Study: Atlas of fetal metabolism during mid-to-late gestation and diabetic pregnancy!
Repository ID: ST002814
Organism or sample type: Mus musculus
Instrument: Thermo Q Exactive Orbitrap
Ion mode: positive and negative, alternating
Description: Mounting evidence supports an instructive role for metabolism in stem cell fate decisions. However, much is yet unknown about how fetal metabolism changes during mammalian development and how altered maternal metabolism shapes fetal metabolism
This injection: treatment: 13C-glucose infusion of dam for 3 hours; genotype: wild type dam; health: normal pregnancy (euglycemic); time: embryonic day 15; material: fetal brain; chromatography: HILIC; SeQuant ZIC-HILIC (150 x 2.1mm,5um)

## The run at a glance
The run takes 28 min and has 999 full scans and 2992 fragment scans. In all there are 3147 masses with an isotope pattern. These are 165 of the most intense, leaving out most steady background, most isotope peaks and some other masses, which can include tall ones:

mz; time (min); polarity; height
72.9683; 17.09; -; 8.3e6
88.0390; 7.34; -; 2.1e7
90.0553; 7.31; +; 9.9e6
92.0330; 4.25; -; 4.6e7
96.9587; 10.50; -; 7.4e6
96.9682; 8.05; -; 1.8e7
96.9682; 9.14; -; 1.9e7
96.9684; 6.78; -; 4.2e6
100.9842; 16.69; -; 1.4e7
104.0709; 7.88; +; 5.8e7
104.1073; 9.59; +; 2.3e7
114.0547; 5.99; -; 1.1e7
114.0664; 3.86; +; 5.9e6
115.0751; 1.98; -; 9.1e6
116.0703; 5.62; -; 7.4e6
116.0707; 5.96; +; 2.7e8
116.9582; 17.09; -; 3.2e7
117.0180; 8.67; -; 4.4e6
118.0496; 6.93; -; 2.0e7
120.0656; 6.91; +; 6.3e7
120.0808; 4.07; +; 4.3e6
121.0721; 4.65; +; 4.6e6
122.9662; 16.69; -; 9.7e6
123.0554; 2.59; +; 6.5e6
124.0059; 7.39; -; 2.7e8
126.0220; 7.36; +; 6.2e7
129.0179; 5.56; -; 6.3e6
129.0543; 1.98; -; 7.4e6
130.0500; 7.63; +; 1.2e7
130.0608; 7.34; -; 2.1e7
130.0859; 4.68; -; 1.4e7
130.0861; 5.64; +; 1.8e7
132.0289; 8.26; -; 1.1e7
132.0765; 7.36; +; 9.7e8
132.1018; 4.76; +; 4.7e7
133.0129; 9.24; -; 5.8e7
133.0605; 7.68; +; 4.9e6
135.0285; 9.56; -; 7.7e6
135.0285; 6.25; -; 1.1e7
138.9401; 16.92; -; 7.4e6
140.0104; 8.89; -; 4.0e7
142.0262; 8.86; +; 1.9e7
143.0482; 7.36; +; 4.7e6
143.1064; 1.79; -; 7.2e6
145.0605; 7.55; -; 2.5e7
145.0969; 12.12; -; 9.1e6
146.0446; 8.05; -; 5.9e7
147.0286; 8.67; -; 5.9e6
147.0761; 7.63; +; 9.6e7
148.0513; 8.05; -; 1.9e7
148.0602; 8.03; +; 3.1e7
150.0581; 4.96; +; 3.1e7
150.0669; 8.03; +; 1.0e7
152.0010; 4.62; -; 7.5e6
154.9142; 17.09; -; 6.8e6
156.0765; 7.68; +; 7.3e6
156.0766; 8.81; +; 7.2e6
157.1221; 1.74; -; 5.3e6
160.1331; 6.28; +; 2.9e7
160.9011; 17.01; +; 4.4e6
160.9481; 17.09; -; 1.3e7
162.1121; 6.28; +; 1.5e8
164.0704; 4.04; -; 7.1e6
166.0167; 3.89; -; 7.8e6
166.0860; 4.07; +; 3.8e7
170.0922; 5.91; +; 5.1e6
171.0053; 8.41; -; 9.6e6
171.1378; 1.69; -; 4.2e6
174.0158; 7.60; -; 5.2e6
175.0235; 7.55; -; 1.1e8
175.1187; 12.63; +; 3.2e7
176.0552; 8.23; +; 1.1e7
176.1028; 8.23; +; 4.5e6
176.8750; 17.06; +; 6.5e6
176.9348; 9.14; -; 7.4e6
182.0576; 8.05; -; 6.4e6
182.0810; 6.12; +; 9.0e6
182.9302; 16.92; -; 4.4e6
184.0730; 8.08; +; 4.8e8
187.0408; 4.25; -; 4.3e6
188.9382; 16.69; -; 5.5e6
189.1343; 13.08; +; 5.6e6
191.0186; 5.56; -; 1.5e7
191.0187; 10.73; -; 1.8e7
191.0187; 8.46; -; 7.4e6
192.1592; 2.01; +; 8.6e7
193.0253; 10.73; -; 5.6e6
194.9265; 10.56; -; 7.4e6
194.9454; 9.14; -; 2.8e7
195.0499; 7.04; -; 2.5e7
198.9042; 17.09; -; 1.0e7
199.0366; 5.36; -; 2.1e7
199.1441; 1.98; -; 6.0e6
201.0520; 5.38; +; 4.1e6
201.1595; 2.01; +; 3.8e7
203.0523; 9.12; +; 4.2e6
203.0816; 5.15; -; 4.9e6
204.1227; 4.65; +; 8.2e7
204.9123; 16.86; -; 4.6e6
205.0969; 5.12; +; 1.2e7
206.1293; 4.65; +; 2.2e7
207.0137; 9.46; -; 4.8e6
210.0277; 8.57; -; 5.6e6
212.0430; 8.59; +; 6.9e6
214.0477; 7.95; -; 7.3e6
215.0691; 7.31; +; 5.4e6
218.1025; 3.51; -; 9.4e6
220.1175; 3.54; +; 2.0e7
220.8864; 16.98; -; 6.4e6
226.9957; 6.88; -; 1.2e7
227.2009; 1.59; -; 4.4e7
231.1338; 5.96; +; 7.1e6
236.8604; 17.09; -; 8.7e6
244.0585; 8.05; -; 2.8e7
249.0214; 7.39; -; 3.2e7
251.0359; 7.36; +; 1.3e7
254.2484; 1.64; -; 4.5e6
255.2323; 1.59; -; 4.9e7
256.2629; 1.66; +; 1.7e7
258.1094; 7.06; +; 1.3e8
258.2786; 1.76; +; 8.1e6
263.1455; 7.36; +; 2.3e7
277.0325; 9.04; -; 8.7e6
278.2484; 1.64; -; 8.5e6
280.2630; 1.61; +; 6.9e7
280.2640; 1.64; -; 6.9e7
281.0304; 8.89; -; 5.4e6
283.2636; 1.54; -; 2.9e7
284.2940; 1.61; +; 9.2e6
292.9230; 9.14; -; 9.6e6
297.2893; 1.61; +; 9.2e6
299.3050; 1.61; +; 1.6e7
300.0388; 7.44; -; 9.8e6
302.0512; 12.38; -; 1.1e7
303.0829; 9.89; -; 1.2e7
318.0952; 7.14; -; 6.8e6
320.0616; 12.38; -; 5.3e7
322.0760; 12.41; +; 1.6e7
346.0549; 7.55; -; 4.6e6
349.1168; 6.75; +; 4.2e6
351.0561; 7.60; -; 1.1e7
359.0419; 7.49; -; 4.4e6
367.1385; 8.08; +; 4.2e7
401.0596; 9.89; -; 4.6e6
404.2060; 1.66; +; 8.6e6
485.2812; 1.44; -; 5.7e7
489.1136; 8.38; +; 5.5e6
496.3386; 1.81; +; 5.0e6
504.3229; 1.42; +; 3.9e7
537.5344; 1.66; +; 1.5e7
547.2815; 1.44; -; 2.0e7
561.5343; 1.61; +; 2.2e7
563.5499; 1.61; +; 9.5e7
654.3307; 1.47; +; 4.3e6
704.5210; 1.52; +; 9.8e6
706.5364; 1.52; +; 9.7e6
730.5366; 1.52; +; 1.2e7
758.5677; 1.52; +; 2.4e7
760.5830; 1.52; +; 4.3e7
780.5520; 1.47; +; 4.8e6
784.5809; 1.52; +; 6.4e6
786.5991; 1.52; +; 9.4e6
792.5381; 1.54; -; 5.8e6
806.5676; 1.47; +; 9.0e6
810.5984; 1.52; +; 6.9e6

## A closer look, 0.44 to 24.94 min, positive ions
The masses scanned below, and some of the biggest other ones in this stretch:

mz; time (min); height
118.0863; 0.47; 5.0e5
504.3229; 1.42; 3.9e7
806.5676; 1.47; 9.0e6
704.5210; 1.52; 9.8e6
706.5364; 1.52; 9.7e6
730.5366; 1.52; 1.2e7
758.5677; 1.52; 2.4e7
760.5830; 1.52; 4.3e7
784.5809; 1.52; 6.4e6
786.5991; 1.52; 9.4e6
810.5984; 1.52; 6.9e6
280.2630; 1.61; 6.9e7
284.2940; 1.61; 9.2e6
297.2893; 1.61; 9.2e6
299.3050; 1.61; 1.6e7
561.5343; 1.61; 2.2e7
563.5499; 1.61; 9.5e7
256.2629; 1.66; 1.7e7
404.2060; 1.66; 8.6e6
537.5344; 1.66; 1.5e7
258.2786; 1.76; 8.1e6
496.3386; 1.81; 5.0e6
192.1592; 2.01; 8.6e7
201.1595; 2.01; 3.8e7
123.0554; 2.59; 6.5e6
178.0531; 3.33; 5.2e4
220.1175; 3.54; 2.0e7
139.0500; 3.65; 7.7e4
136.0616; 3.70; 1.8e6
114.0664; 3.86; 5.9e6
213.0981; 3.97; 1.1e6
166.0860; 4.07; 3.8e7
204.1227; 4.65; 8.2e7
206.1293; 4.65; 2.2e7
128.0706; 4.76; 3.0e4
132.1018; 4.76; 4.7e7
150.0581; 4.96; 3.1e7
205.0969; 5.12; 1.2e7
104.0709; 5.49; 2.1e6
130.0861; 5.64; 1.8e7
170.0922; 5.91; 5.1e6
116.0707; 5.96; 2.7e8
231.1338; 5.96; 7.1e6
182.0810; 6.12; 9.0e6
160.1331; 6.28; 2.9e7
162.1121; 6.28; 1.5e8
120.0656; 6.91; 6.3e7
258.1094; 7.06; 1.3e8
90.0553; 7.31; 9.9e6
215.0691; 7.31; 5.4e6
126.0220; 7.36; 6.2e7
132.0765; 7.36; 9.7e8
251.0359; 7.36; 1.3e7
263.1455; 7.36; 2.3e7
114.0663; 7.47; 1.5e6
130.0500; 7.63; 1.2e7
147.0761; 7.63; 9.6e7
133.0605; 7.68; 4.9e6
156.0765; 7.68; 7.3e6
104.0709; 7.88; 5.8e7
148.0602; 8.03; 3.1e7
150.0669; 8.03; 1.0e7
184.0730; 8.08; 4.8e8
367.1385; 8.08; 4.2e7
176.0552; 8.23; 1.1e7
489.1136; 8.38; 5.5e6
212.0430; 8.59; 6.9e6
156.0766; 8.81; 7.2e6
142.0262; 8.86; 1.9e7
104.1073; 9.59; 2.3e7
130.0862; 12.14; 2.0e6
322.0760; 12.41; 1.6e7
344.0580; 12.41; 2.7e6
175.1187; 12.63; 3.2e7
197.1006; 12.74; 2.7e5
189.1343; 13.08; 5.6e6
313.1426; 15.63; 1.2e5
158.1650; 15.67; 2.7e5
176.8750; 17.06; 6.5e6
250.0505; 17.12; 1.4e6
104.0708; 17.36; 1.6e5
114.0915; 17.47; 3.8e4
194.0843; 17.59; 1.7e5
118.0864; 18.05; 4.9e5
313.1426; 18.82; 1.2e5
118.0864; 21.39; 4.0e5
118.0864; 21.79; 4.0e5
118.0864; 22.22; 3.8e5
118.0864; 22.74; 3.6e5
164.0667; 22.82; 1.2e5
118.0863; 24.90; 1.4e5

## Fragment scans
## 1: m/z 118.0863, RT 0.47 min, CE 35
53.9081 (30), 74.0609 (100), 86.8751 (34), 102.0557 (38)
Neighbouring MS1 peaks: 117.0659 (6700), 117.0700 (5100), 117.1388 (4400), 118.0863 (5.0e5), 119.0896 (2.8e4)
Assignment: Assigned product ions: 102.0557 C4H8NO2+, 74.0609 C3H8NO+. Ion formula C5H12NO2+; adduct and structure open. Estimated probability 0.94.

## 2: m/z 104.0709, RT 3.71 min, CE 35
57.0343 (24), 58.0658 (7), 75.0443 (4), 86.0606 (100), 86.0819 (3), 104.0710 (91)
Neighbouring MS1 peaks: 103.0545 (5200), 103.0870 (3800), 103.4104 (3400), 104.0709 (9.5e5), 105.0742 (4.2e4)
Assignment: Losses from the precursor: H2O to 86.0606. Assigned product ions: 86.0606 C4H8NO+, 58.0658 C3H8N+, 57.0343 C3H5O+. [M+H]+ of C4H9NO2; a weak lead is 3-aminoisobutanoic acid, CC(CN)C(=O)O or something close to it. Estimated probability 0.70.
Structure candidates for C4H9NO2 [M+H]+, most likely first: 3-aminoisobutanoic acid, CC(CN)C(=O)O, p=40% | not listed, p=60%

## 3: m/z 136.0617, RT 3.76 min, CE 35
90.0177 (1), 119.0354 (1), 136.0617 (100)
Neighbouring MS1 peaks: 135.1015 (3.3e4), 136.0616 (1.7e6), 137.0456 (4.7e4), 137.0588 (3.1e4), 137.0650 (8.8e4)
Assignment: Losses from the precursor: NH3 to 119.0354. Ion formula C5H6N5+; adduct and structure open.

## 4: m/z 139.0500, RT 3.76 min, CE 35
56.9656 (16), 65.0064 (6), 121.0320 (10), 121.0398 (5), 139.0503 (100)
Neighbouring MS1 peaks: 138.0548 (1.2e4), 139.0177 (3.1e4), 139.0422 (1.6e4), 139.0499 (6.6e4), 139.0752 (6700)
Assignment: Losses from the precursor: H2O to 121.0398. C6H7N2O2+; most likely C6H6N2O2 as [M+H]+. No structure assigned.

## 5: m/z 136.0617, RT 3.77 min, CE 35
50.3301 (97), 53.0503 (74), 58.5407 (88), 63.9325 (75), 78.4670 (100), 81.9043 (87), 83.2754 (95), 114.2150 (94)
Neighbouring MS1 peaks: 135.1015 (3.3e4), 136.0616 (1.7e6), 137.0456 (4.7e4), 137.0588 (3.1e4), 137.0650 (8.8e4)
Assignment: Tentative composition C5H6N5+. Some main peaks are unassigned, so the spectrum may be mixed.

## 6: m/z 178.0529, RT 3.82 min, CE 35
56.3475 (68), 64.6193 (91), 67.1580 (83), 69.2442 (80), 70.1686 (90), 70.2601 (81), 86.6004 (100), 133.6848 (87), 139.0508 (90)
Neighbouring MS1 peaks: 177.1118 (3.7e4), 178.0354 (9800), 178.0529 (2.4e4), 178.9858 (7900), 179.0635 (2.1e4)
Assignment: Tentative composition C6H12NO3S+. A better scan would help confirm this. Some main peaks are unassigned, so the spectrum may be mixed.

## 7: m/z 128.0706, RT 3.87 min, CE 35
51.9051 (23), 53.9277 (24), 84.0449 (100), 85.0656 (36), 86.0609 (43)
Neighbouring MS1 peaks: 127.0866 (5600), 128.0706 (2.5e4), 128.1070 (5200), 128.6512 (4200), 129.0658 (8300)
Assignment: Losses from the precursor: C2H2O to 86.0609, HNCO to 85.0656. Peaks explained: 86.0609 C4H8NO+, 84.0449 C4H6NO+. C6H10NO2+; most likely C6H9NO2 as [M+H]+. No structure assigned. Estimated probability 0.83.

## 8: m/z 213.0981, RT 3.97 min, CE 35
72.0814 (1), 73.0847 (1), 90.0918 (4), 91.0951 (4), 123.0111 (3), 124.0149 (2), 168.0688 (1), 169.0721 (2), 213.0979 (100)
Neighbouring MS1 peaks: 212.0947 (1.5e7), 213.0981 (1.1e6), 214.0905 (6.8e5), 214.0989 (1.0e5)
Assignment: Ion formula C7H18NO4S+; adduct and structure open. What was isolated is the M+1 isotope of that ion.

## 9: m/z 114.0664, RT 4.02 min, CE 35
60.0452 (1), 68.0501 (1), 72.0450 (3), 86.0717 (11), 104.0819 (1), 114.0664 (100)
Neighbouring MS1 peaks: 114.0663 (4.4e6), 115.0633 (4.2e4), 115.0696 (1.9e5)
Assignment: Losses from the precursor: CO to 86.0717. Fragment formulas: 86.0717 C3H8N3+, 72.0450 C3H6NO+. [M+H]+ of C4H7N3O, probably Creatinine, CN1CC(=O)NC1=N. Estimated probability 0.71.
Structure candidates, most likely first: Creatinine, CN1CC(=O)NC1=N as [M+H]+, p=71% | Creatine, CN(CC(=O)O)C(=N)N as [M+H-H2O]+, p=5% | not listed, p=24%

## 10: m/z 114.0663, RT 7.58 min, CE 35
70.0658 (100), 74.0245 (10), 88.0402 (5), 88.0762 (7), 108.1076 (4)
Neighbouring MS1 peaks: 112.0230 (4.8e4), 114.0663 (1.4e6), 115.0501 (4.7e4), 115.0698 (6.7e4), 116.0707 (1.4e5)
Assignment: C4H8N3O+; most likely C4H7N3O as [M+H]+. No structure assigned.

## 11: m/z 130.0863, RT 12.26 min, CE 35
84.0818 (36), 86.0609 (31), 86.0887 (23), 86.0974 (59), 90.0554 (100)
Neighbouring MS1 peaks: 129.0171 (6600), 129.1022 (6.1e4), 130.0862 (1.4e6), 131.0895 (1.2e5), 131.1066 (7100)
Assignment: Losses from the precursor: CO2 to 86.0974, CH2O2 to 84.0818. Ion formula C6H12NO2+; adduct and structure open. A better scan would help confirm this. Estimated probability 0.97.

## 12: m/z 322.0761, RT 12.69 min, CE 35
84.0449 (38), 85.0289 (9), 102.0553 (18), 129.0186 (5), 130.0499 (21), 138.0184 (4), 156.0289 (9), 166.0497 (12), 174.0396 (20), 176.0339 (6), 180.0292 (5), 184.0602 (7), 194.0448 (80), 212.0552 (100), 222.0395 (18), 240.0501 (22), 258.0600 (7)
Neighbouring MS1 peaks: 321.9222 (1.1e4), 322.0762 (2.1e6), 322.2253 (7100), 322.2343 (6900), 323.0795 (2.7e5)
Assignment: Assigned product ions: 212.0552 C9H10NO5+, 194.0448 C9H8NO4+. C11H16NO10+; most likely C11H15NO10 as [M+H]+. No structure assigned. Estimated probability 1.00.

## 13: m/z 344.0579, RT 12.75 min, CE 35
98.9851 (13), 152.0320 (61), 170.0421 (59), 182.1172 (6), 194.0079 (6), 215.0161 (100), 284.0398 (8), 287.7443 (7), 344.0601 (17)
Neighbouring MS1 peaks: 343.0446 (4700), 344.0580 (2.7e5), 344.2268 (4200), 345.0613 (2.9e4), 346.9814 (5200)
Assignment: Comes out with scan 12, and together they fit one molecule, C11H15NO10, as [M+H]+ there and [M+Na]+ here. The ion is then C11H15NNaO10+.
Structure candidates for C11H15NO10 [M+Na]+, most likely first: O=C(O)CCC(NC(=O)CC(O)(CC(=O)O)C(=O)O)C(=O)O, p=16% | O=C(O)CCC(NC(=O)C(O)(CC(=O)O)CC(=O)O)C(=O)O, p=5% | NC(CCC(=O)OC(CC(=O)O)(CC(=O)O)C(=O)O)C(=O)O, p=5% | NC(CCC(=O)O)C(=O)OC(CC(=O)O)(CC(=O)O)C(=O)O, p=4% | not listed, p=70%

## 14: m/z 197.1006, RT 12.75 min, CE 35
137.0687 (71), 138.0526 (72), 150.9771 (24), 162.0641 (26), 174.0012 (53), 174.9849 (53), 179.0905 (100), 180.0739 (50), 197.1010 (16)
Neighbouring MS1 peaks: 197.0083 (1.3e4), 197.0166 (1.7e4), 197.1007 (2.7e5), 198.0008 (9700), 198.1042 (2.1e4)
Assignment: Losses: H3N (ammonia) to 180.0739, H2O (water) to 179.0905. Formula C6H14N4O2, ion [M+Na]+. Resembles Arginine (N=C(N)NCCCC(N)C(=O)O) but not peak for peak; possibly an isomer.

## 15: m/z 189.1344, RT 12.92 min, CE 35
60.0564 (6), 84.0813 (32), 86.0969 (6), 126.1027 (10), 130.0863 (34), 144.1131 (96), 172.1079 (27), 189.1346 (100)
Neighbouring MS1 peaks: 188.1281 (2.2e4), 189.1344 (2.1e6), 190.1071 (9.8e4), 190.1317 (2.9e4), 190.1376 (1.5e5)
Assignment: The precursor loses H3N (ammonia) to 172.1079. Putatively Homoarginine (C7H16N4O2, [M+H]+): NC(N)=NCCCCC(N)C(=O)O

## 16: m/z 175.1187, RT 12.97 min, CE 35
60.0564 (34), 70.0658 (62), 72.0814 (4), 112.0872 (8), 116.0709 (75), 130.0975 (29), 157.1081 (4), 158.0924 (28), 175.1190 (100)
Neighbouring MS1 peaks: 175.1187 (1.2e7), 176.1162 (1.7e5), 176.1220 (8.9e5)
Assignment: Peaks explained: 130.0975 C5H12N3O+, 116.0709 C5H10NO2+, 70.0658 C4H8N+. C6H14N4O2, seen as [M+H]+. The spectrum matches Arginine, N=C(N)NCCCC(N)C(=O)O (MSI level 2).

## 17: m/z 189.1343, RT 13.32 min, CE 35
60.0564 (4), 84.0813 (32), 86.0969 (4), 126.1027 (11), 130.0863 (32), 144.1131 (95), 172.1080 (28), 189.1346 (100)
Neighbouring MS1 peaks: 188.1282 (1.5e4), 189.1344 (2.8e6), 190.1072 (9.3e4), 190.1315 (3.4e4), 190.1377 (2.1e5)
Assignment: Fragment formulas: 144.1131 C6H14N3O+, 84.0813 C5H10N+. Homoarginine, C7H16N4O2, [M+H]+, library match (level 2). SMILES NC(N)=NCCCCC(N)C(=O)O

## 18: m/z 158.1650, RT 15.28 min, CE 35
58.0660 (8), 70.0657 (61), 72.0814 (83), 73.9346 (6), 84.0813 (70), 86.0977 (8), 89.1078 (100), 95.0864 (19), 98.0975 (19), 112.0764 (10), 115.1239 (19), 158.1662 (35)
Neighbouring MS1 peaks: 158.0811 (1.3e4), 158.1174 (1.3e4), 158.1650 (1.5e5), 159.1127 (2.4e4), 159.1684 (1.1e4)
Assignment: Assigned ions: 89.1078 C4H13N2+, 84.0813 C5H10N+, 72.0814 C4H10N+, 70.0657 C4H8N+. C8H20N3+; most likely C8H19N3 as [M+H]+. No structure assigned. Estimated probability 0.96. Likely class: Organonitrogen compounds.
Structure candidates for C8H19N3 [M+H]+, most likely first: NCC=CCNCCCCN (in silico), p=15% | CNCCCNCC=CCN (in silico), p=3% | not listed, p=82%

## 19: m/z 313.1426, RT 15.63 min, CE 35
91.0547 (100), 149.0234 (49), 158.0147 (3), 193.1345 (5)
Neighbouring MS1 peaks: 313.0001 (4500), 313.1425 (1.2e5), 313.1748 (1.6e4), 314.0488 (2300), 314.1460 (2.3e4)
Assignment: Fragment formulas: 149.0234 C8H5O3+, 91.0547 C7H7+. Ion formula C19H21O4+; adduct and structure open. Estimated probability 1.00.

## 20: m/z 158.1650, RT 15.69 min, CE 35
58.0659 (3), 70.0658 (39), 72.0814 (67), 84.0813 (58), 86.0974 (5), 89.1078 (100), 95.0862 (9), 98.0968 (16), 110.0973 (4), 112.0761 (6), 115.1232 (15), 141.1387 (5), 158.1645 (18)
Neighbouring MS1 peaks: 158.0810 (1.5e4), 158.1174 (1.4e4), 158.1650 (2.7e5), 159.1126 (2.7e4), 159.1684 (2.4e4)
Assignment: Peaks explained: 89.1078 C4H13N2+, 84.0813 C5H10N+, 72.0814 C4H10N+. C8H20N3+; most likely C8H19N3 as [M+H]+. No structure assigned. Estimated probability 0.96. Likely class: Organonitrogen compounds.
Structure candidates for C8H19N3 [M+H]+, most likely first: NCC=CCNCCCCN (in silico), p=15% | CNCCCNCC=CCN (in silico), p=3% | not listed, p=82%

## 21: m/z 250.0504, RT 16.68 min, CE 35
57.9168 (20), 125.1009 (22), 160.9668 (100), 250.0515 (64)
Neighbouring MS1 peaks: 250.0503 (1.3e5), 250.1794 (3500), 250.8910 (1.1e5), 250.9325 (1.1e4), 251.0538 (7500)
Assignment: Ion formula C7H17KNO4S+; adduct and structure open. Another ion of the same compound would help confirm this. Estimated probability 0.97.

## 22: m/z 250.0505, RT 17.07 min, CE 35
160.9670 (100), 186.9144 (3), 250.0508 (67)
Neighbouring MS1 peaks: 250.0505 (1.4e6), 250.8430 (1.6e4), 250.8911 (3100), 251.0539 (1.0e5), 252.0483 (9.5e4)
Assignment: Ion formula C7H17KNO4S+; adduct and structure open. Another ion of the same compound would help confirm this. Estimated probability 0.94.

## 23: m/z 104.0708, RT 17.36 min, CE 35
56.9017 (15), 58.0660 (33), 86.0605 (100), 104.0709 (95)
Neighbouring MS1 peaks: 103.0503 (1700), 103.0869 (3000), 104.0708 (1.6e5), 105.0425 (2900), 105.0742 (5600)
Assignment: Fragments: 86.0605 C4H8NO+, 58.0660 C3H8N+. Ion formula C4H10NO2+; adduct and structure open. Estimated probability 0.90.

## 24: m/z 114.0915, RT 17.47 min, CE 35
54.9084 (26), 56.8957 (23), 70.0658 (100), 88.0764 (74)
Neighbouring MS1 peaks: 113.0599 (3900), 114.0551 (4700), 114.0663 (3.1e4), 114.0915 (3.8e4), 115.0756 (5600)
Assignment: Fragment formulas: 88.0764 C4H10NO+, 70.0658 C4H8N+. Ion formula C6H12NO+; adduct and structure open. Estimated probability 0.92.
Structure candidates for C6H11NO [M+H]+, most likely first: 2,4,5-trimethyl-2,5-dihydro-1,3-oxazole, CC1=NC(C)OC1C, p=26% | not listed, p=74%

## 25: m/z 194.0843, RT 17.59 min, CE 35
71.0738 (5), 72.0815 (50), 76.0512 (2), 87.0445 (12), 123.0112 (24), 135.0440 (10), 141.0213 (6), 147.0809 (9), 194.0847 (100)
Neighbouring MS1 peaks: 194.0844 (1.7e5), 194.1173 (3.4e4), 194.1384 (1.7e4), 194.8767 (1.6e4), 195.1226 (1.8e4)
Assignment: Fragment formulas: 123.0112 C3H7O3S+, 87.0445 C4H7O2+, 72.0815 C4H10N+. Tentative composition C7H16NO3S+. Estimated probability 0.77.

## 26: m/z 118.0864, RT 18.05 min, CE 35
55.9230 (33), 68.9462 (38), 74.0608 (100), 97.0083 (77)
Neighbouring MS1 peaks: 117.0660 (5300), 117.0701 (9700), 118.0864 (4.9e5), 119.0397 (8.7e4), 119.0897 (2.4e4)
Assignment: Tentative composition C5H12NO2+. Some main peaks are unassigned, so the spectrum may be mixed.

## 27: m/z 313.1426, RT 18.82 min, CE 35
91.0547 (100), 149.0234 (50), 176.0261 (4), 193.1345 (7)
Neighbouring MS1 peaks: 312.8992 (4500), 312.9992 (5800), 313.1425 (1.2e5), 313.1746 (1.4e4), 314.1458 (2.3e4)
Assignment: Peaks explained: 149.0234 C8H5O3+, 91.0547 C7H7+. Ion formula C19H21O4+; adduct and structure open. Estimated probability 1.00.

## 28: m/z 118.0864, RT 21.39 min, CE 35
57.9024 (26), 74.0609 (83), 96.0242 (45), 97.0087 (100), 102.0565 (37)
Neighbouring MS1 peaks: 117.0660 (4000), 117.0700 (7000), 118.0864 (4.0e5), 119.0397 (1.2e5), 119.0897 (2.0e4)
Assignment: Ion formula C5H12NO2+; adduct and structure open. A better scan would help confirm this. Some main peaks are unassigned, so the spectrum may be mixed.

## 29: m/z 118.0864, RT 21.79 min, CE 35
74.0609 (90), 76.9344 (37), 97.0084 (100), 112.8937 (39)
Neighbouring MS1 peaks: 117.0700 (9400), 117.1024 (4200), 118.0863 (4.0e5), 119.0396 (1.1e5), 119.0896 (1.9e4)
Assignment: Ion formula C5H12NO2+; adduct and structure open. A better scan would help confirm this. Some main peaks are unassigned, so the spectrum may be mixed.

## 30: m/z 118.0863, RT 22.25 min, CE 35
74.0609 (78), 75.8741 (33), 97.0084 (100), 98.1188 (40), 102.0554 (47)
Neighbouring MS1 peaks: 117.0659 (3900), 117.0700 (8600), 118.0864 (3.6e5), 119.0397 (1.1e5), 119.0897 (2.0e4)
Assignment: Peaks explained: 102.0554 C4H8NO2+, 74.0609 C3H8NO+. Ion formula C5H12NO2+; adduct and structure open. Some main peaks are unassigned, so the spectrum may be mixed.

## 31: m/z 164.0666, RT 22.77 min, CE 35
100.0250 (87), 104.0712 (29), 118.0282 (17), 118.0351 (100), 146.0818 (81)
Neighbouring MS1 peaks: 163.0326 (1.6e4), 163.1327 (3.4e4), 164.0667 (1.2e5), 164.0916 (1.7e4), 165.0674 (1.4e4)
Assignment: Reads as magnesium adduct ion (MgC6H10N3O+). A better scan would help confirm this. Estimated probability 0.86.

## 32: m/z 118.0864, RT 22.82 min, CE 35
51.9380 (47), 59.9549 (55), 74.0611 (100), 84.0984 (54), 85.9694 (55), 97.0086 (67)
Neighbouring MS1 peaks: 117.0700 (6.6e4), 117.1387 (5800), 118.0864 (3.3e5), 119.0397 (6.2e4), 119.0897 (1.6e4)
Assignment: Ion formula C5H12NO2+; adduct and structure open. A better scan would help confirm this. Some main peaks are unassigned, so the spectrum may be mixed.

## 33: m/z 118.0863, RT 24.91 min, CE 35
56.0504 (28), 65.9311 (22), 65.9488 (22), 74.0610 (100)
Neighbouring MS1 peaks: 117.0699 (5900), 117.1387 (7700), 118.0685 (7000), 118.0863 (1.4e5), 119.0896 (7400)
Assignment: Assigned ions: 74.0610 C3H8NO+, 56.0504 C3H6N+. Tentative composition C5H12NO2+. Estimated probability 0.90.

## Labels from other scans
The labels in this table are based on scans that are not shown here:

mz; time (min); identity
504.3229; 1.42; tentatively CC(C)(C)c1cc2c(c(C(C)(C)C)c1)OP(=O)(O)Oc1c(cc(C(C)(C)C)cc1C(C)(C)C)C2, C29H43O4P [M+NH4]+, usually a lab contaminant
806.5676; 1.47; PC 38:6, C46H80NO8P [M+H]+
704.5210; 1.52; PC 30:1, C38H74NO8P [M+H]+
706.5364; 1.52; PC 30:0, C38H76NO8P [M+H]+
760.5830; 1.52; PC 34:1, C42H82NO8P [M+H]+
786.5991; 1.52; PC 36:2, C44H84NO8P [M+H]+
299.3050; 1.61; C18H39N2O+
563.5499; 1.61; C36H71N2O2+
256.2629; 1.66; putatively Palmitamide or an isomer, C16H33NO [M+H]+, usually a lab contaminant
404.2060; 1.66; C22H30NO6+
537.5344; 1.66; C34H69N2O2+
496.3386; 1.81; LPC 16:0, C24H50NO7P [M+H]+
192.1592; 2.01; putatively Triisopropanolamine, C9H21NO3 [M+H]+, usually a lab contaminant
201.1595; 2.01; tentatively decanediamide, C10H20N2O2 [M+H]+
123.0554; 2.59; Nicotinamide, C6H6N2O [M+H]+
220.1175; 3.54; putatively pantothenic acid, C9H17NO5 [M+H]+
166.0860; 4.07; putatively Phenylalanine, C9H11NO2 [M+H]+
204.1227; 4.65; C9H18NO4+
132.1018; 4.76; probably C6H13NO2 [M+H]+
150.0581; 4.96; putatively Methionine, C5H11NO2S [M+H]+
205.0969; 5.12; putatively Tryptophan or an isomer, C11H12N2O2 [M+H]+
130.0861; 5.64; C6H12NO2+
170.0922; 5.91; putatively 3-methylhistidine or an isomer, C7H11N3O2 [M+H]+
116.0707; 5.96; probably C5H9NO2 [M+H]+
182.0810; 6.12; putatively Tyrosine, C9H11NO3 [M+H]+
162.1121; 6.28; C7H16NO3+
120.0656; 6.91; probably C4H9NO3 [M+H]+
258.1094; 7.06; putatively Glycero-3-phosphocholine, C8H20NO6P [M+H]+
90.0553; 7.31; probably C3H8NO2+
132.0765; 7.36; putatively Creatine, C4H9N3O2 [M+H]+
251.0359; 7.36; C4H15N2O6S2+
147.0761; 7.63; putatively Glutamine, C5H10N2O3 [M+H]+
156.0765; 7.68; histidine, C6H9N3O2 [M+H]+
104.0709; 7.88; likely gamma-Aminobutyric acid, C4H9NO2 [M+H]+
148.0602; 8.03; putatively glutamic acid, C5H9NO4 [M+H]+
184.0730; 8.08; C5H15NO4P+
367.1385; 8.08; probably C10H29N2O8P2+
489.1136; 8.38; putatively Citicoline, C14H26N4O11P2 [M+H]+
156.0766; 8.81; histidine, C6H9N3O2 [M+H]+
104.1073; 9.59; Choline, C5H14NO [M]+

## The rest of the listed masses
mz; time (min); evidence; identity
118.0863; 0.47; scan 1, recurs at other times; C5H12NO2+ (perhaps background, or a peak's tail)
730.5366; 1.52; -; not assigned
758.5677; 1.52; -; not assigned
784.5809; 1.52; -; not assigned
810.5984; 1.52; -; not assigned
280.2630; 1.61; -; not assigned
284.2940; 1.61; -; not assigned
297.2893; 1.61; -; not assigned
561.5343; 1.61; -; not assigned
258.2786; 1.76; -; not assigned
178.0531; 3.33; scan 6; tentatively C6H12NO3S+ (the spectrum may be mixed)
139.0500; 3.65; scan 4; probably C6H6N2O2 [M+H]+
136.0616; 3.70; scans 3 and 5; probably C5H6N5+
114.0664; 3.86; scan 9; likely Creatinine, C4H7N3O [M+H]+
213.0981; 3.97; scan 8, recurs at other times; perhaps an isotope peak of C7H18NO4S+ (perhaps background, or a peak's tail)
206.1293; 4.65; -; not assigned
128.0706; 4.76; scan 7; probably C6H9NO2 [M+H]+
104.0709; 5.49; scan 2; tentatively 3-aminoisobutanoic acid or an isomer, C4H9NO2 [M+H]+
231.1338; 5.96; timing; probably [2M+H]+ of the molecule that gives 116.0707 (C5H9NO2)
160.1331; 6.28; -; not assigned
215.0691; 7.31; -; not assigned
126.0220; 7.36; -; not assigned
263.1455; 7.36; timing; probably [2M+H]+ of the molecule that gives 132.0765 (putatively Creatine)
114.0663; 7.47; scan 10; probably C4H7N3O [M+H]+
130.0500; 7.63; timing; probably [M+H-NH3]+ of the molecule that gives 147.0761 (putatively Glutamine)
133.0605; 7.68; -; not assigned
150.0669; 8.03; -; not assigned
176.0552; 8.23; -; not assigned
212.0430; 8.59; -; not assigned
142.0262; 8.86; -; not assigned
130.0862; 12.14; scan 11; probably C6H12NO2+
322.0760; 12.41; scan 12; probably C11H15NO10 [M+H]+
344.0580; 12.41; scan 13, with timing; probably [M+Na]+ of the molecule that gives 322.0760 (C11H15NO10)
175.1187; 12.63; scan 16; putatively Arginine, C6H14N4O2 [M+H]+
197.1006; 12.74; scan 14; tentatively Arginine or an isomer, C6H14N4O2 [M+Na]+
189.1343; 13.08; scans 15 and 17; putatively Homoarginine, C7H16N4O2 [M+H]+
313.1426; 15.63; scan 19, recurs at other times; C19H21O4+ (perhaps background, or a peak's tail)
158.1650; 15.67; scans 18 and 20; probably C8H19N3 [M+H]+
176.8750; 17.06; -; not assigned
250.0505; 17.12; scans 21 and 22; probably C7H17KNO4S+
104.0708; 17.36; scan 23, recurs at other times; C4H10NO2+ (perhaps background, or a peak's tail)
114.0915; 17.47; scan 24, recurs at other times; C6H12NO+ (perhaps background, or a peak's tail)
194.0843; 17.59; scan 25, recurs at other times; tentatively C7H16NO3S+ (perhaps background, or a peak's tail)
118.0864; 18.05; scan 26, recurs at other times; tentatively C5H12NO2+ (the spectrum may be mixed) (perhaps background, or a peak's tail)
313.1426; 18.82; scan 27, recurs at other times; C19H21O4+ (perhaps background, or a peak's tail)
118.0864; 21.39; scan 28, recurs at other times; probably C5H12NO2+ (the spectrum may be mixed) (perhaps background, or a peak's tail)
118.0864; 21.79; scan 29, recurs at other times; probably C5H12NO2+ (the spectrum may be mixed) (perhaps background, or a peak's tail)
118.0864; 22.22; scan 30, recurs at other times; probably C5H12NO2+ (the spectrum may be mixed) (perhaps background, or a peak's tail)
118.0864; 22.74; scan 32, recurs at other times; probably C5H12NO2+ (the spectrum may be mixed) (perhaps background, or a peak's tail)
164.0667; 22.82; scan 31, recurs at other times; probably a magnesium adduct ion (perhaps background, or a peak's tail)
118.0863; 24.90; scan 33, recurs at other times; tentatively C5H12NO2+ (perhaps background, or a peak's tail)

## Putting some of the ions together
- At 5.96 min, 2 masses probably come from one molecule, C5H9NO2: 116.0707 [M+H]+ and 231.1338 [2M+H]+.
- At 7.36 min, 2 masses probably come from one molecule, putatively Creatine (C4H9N3O2): 132.0765 [M+H]+ and 263.1455 [2M+H]+.
- At 7.63 min, 2 masses probably come from one molecule, putatively Glutamine (C5H10N2O3): 147.0761 [M+H]+ and 130.0500 [M+H-NH3]+.
- At 12.41 min, 2 masses probably come from one molecule, C11H15NO10: 322.0760 [M+H]+ and 344.0580 [M+Na]+.